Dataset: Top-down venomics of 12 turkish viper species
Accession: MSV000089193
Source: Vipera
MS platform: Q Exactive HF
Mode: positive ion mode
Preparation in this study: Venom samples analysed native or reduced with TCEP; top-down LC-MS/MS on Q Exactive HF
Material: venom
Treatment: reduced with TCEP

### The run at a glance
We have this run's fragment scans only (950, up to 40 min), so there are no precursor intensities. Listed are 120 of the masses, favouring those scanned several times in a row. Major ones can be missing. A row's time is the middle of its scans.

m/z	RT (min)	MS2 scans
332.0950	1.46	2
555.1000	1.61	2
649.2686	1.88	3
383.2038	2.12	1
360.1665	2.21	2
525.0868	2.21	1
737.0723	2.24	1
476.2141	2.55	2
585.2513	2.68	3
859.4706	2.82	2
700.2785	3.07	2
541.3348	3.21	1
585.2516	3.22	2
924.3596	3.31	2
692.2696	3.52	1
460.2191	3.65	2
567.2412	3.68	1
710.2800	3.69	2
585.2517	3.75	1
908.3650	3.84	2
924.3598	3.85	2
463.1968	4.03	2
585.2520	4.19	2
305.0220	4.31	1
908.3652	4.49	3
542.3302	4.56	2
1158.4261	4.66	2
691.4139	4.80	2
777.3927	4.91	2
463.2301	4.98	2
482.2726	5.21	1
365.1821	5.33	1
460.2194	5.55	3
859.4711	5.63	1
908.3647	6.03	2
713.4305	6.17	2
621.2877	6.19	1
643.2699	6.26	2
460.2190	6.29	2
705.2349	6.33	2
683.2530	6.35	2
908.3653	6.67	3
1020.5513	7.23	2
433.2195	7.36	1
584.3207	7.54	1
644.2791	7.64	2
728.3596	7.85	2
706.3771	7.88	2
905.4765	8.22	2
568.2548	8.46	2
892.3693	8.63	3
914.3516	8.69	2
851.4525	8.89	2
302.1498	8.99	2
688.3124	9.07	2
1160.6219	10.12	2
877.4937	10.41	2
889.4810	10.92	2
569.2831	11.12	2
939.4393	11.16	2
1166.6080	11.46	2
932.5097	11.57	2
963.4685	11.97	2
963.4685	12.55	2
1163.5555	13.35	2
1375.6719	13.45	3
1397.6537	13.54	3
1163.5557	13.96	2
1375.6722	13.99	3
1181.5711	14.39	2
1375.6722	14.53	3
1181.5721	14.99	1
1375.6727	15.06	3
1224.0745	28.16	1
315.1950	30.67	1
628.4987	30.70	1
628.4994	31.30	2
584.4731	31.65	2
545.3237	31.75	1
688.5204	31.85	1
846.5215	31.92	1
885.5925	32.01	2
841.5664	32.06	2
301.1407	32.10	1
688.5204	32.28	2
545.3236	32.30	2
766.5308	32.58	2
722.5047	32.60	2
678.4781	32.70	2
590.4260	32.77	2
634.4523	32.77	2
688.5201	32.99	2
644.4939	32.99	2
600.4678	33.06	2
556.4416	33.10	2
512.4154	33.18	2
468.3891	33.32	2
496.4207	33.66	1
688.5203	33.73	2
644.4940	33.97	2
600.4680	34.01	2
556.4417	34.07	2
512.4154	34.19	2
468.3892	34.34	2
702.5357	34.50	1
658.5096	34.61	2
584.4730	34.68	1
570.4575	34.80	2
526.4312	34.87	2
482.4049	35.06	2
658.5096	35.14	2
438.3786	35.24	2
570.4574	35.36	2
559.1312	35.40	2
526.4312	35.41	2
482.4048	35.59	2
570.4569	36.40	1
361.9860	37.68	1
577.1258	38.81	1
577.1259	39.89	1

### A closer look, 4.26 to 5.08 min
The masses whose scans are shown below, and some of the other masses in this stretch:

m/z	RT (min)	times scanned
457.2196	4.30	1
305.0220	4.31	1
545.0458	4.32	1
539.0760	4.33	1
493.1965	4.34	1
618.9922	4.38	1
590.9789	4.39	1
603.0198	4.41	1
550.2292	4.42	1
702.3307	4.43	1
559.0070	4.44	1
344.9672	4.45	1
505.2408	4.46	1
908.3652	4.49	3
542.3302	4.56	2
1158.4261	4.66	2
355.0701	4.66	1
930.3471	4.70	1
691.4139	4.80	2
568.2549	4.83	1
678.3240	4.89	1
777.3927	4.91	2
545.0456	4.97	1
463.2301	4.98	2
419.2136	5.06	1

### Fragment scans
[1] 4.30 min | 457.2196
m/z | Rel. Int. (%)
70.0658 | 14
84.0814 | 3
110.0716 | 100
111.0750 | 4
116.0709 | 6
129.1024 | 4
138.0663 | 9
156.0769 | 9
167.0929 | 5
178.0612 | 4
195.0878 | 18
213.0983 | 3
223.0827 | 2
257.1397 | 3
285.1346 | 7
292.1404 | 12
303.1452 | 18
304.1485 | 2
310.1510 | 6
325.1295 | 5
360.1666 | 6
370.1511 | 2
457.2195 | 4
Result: Likely formula C22H28N6O5 ([M+H]+, ion C22H29N6O5+). Likely class: Polypeptides.
Candidates for C22H28N6O5 [M+H]+, with the chance of each:
O=C(CNC(=O)C1CCCN1)NC(Cc1cnc[nH]1)C(=O)NC(Cc1ccccc1)C(=O)O (in silico) (0.19)
none of these (0.81)
Annotated peaks:
457.2195 = C22H29N6O5+ precursor
360.1666 = C17H22N5O4+
325.1295 = C17H17N4O3+
310.1510 = C13H20N5O4+
303.1452 = C15H19N4O3+
292.1404 = C13H18N5O3+
285.1346 = C15H17N4O2+
195.0878 = C8H11N4O2+
178.0612 = C8H8N3O2+
156.0769 = C6H10N3O2+
138.0663 = C6H8N3O+
116.0709 = C5H10NO2+
110.0716 = C5H8N3+
70.0658 = C4H8N+

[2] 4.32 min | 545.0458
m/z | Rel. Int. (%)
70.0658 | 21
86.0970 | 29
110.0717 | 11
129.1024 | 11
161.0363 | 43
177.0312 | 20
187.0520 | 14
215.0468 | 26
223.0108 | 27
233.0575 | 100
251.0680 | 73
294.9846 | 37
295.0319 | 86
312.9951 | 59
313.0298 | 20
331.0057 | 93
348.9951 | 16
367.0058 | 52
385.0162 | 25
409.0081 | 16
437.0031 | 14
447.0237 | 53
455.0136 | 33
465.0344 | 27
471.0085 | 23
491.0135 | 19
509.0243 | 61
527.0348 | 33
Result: By mass alone: 129.1024 C6H13N2O+, 110.0717 C5H8N3+, 86.0970 C5H12N+, 70.0658 C4H8N+.

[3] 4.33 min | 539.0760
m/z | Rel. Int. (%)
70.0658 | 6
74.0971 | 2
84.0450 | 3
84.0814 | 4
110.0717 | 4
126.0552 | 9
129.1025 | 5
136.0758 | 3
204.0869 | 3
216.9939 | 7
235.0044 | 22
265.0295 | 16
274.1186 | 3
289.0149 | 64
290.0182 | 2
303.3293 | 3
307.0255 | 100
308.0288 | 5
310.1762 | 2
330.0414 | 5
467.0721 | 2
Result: By mass alone: 126.0552 C6H8NO2+, 70.0658 C4H8N+.

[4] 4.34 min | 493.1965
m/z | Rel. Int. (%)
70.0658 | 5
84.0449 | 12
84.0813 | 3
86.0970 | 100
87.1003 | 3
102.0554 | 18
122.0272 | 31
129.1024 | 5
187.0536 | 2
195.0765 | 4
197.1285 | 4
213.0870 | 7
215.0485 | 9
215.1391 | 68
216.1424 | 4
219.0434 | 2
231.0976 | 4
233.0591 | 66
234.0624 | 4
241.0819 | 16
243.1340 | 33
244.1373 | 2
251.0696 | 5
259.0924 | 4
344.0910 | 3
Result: Ion formula probably C19H33N4O9S+.
Annotated peaks:
259.0924 = C10H15N2O6+
243.1340 = C11H19N2O4+
241.0819 = C10H13N2O5+
231.0976 = C9H15N2O5+
215.1391 = C10H19N2O3+
213.0870 = C9H13N2O4+
195.0765 = C9H11N2O3+
129.1024 = C6H13N2O+
122.0272 = C3H8NO2S+
102.0554 = C4H8NO2+
86.0970 = C5H12N+
84.0449 = C4H6NO+
70.0658 = C4H8N+

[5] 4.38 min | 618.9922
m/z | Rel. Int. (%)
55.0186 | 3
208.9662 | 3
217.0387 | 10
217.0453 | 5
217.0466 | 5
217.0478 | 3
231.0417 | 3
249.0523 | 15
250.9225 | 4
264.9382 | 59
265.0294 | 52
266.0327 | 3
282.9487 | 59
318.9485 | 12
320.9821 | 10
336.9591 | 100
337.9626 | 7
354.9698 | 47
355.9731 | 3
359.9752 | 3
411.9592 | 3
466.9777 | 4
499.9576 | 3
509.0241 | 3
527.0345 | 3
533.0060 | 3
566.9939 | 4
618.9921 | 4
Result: Likely inorganic or metal-containing ion.

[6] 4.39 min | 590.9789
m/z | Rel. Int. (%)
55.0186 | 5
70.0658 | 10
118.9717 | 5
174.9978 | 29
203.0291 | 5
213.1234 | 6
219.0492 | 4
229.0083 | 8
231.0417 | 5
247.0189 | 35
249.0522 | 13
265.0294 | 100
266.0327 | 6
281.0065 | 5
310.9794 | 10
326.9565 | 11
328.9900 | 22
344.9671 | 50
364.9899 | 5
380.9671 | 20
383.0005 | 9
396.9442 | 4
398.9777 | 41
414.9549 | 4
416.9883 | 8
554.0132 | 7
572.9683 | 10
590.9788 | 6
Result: By mass alone: 70.0658 C4H8N+, 55.0186 C3H3O+.

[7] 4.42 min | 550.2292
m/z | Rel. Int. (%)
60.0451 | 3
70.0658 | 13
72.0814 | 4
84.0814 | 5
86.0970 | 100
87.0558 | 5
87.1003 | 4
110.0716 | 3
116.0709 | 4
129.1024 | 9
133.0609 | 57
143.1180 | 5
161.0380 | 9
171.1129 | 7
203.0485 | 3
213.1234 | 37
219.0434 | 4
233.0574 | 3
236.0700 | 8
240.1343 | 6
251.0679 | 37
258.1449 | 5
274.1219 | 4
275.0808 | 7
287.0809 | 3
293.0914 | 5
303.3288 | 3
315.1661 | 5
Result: By mass alone: 86.0970 C5H12N+, 84.0814 C5H10N+, 70.0658 C4H8N+.

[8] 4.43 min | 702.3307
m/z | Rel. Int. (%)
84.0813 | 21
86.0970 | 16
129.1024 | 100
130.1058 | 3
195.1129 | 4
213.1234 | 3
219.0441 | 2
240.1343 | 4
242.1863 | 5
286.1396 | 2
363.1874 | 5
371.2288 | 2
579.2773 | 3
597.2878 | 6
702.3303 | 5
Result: Likely formula C29H47N7O13 ([M+H]+, ion C29H48N7O13+). Likely class: Polypeptides.
Annotated peaks:
702.3303 = C29H48N7O13+ precursor
597.2878 = C26H41N6O10+
242.1863 = C12H24N3O2+
240.1343 = C11H18N3O3+
195.1129 = C10H15N2O2+
129.1024 = C6H13N2O+
86.0970 = C5H12N+
84.0813 = C5H10N+

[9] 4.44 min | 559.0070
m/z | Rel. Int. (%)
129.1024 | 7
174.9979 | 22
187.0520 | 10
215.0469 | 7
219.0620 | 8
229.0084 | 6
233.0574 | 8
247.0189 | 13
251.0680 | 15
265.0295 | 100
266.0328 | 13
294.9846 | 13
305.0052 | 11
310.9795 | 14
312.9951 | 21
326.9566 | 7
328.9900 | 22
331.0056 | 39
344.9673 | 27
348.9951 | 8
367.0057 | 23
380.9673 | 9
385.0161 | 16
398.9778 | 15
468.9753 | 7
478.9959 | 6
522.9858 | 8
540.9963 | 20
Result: By mass alone: 129.1024 C6H13N2O+.

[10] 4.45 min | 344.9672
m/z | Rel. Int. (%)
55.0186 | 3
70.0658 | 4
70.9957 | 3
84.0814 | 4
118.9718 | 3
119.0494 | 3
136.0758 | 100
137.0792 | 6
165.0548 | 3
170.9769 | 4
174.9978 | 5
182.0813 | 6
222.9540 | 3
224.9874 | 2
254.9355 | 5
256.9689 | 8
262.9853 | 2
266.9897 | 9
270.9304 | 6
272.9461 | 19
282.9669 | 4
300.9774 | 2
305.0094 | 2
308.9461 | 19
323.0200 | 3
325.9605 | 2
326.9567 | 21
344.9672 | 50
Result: Likely inorganic or metal-containing ion.

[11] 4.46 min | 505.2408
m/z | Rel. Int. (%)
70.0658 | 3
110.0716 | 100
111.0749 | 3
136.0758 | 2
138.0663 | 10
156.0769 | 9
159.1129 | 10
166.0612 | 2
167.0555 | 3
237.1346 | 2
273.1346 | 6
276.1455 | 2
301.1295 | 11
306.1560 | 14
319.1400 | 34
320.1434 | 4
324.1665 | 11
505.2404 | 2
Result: Likely formula C23H32N6O7 ([M+H]+, ion C23H33N6O7+).
Candidates for C23H32N6O7 [M+H]+, with the chance of each:
CC(C)C(NC(=O)C(N)CO)C(=O)NC(Cc1cnc[nH]1)C(=O)NC(Cc1ccc(O)cc1)C(=O)O (in silico) (0.18)
none of these (0.82)
Annotated peaks:
505.2404 = C23H33N6O7+ precursor
324.1665 = C14H22N5O4+
319.1400 = C15H19N4O4+
159.1129 = C7H15N2O2+
156.0769 = C6H10N3O2+
138.0663 = C6H8N3O+
110.0716 = C5H8N3+

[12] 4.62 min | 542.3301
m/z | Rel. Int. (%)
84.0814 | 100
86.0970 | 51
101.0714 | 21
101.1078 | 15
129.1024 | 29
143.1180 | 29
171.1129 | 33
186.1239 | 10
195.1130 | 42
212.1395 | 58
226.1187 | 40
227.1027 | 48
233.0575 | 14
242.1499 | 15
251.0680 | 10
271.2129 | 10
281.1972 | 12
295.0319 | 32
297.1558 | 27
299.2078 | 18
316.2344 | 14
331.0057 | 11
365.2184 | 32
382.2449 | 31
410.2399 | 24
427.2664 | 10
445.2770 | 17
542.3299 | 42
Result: Likely formula C24H43N7O7 ([M+H]+, ion C24H44N7O7+). Likely class: Carboxylic acids and derivatives.
Annotated peaks:
542.3299 = C24H44N7O7+ precursor
445.2770 = C19H37N6O6+
427.2664 = C19H35N6O5+
410.2399 = C19H32N5O5+
382.2449 = C18H32N5O4+
365.2184 = C18H29N4O4+
316.2344 = C14H30N5O3+
299.2078 = C14H27N4O3+
297.1558 = C13H21N4O4+
295.0319 = C10H7N4O7+
271.2129 = C13H27N4O2+
242.1499 = C11H20N3O3+
227.1027 = C10H15N2O4+
226.1187 = C10H16N3O3+
212.1395 = C10H18N3O2+
195.1130 = C10H15N2O2+
186.1239 = C8H16N3O2+
171.1129 = C8H15N2O2+
143.1180 = C7H15N2O+
129.1024 = C6H13N2O+
101.1078 = C5H13N2+
101.0714 = C4H9N2O+
86.0970 = C5H12N+
84.0814 = C5H10N+

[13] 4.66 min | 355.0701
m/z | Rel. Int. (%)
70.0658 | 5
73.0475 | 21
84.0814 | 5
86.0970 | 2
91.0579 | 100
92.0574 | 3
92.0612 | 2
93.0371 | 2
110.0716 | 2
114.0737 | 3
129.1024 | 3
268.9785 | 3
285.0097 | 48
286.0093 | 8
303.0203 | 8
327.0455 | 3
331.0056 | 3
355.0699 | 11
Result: Likely siloxane background ion.

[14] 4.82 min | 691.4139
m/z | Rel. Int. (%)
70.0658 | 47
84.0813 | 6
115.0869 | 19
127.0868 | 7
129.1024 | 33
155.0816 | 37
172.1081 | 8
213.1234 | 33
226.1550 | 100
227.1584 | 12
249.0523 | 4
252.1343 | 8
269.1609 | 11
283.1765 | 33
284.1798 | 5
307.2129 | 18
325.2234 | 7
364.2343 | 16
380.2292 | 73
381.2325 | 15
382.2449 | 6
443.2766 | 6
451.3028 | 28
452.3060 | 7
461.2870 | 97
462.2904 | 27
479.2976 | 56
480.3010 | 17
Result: Likely formula C33H54N8O8 ([M+H]+, ion C33H55N8O8+). Likely class: Polypeptides.
Candidates for C33H54N8O8 [M+H]+, with the chance of each:
CC(C)C(NC(=O)C(CCCCN)NC(=O)C1CCCN1C(=O)CNC(=O)C1CCCN1)C(=O)N1CCCC1C(=O)N1CCCC1C(=O)O (in silico) (0.21)
none of these (0.79)
Annotated peaks:
479.2976 = C23H39N6O5+
252.1343 = C12H18N3O3+
226.1550 = C11H20N3O2+
213.1234 = C10H17N2O3+
172.1081 = C7H14N3O2+
155.0816 = C7H11N2O2+
129.1024 = C6H13N2O+
127.0868 = C6H11N2O+
115.0869 = C5H11N2O+
84.0813 = C5H10N+
70.0658 = C4H8N+

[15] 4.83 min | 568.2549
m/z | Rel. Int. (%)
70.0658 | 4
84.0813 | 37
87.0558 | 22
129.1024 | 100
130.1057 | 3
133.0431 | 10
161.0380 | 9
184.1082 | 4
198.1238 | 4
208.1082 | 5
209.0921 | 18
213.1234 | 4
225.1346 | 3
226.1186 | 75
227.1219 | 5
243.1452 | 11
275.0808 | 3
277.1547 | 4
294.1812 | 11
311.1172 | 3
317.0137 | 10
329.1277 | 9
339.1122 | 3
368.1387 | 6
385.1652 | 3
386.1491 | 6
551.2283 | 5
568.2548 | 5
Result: By mass alone: 87.0558 C3H7N2O+, 84.0813 C5H10N+.

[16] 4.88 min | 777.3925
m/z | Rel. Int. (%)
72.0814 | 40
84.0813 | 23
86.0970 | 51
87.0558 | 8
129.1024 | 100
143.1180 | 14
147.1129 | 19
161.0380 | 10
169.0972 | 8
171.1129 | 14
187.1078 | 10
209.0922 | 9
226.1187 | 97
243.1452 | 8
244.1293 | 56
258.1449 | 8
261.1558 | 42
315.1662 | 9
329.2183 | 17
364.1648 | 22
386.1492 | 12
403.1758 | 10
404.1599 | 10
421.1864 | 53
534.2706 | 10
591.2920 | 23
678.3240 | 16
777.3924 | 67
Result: Likely formula C31H56N10O11S ([M+H]+, ion C31H57N10O11S+).
Annotated peaks:
777.3924 = C31H57N10O11S+ precursor
678.3240 = C26H48N9O10S+
261.1558 = C10H21N4O4+
258.1449 = C11H20N3O4+
244.1293 = C10H18N3O4+
243.1452 = C10H19N4O3+
226.1187 = C10H16N3O3+
209.0922 = C10H13N2O3+
187.1078 = C8H15N2O3+
171.1129 = C8H15N2O2+
169.0972 = C8H13N2O2+
161.0380 = C5H9N2O2S+
147.1129 = C6H15N2O2+
143.1180 = C7H15N2O+
129.1024 = C6H13N2O+
87.0558 = C3H7N2O+
86.0970 = C5H12N+
84.0813 = C5H10N+
72.0814 = C4H10N+

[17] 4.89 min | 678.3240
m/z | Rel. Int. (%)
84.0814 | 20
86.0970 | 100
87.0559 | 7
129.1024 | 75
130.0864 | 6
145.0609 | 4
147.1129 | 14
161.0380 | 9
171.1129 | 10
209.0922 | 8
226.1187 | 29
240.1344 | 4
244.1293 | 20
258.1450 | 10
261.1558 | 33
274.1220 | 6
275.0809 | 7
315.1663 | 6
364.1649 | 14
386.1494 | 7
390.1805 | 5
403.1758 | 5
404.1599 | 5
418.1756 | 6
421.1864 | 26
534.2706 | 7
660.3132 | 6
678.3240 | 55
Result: Formula candidates: C34H44N7O8+ 0.21. By mass alone: 147.1129 C6H15N2O2+, 129.1024 C6H13N2O+, 87.0559 C3H7N2O+, 86.0970 C5H12N+, 84.0814 C5H10N+.

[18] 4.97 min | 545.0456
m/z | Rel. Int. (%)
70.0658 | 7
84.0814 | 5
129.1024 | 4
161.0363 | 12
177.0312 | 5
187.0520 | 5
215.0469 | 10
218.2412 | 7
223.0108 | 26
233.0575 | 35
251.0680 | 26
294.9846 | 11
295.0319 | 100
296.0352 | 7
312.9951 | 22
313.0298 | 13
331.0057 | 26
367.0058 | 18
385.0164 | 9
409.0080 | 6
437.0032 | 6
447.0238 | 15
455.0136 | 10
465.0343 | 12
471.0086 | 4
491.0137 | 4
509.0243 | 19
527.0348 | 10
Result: Formula only (level 4): C16H10F2N8O12, [M+H]+.
Annotated peaks:
527.0348 = C16H9F2N8O11+
509.0243 = C16H7F2N8O10+
215.0469 = C8H8FN2O4+
177.0312 = C5H6FN2O4+

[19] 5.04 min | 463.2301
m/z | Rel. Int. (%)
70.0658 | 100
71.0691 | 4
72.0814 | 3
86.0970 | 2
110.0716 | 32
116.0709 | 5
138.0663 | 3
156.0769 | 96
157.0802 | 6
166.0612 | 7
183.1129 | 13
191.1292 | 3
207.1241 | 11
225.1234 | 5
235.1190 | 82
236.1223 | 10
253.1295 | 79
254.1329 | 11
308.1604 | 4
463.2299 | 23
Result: Likely formula C21H30N6O6 ([M+H]+, ion C21H31N6O6+). Likely class: Polypeptides.
Candidates for C21H30N6O6 [M+H]+, with the chance of each:
CC(C)C(NC(=O)C1CCC(=O)N1)C(=O)N1CCCC1C(=O)NC(Cc1cnc[nH]1)C(=O)O (in silico) (0.10)
none of these (0.90)
Annotated peaks:
463.2299 = C21H31N6O6+ precursor
253.1295 = C11H17N4O3+
225.1234 = C11H17N2O3+
183.1129 = C9H15N2O2+
166.0612 = C7H8N3O2+
156.0769 = C6H10N3O2+
116.0709 = C5H10NO2+
110.0716 = C5H8N3+
70.0658 = C4H8N+

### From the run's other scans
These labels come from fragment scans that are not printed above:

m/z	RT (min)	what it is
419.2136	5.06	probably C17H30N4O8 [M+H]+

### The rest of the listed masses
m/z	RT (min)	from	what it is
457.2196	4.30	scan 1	probably C22H28N6O5 [M+H]+
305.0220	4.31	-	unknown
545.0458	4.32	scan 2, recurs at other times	unknown (perhaps background, or a peak's tail)
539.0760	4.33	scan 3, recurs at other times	unknown (perhaps background, or a peak's tail)
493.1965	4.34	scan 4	tentatively C19H33N4O9S+
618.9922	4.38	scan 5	probably an inorganic or metal-containing ion
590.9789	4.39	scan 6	unknown
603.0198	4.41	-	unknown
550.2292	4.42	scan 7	unknown
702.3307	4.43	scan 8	probably C29H47N7O13 [M+H]+
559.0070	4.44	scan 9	unknown
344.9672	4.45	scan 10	probably an inorganic or metal-containing ion
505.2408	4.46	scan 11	probably C23H32N6O7 [M+H]+
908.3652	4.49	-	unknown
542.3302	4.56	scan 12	probably C24H43N7O7 [M+H]+
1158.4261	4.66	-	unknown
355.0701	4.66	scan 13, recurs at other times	probably a siloxane background ion (perhaps background, or a peak's tail)
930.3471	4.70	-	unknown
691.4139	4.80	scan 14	probably C33H54N8O8 [M+H]+
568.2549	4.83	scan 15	unknown
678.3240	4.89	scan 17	unknown
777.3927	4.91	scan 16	probably C31H56N10O11S [M+H]+
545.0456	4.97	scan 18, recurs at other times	probably C16H10F2N8O12 [M+H]+ (perhaps background, or a peak's tail)
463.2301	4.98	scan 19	probably C21H30N6O6 [M+H]+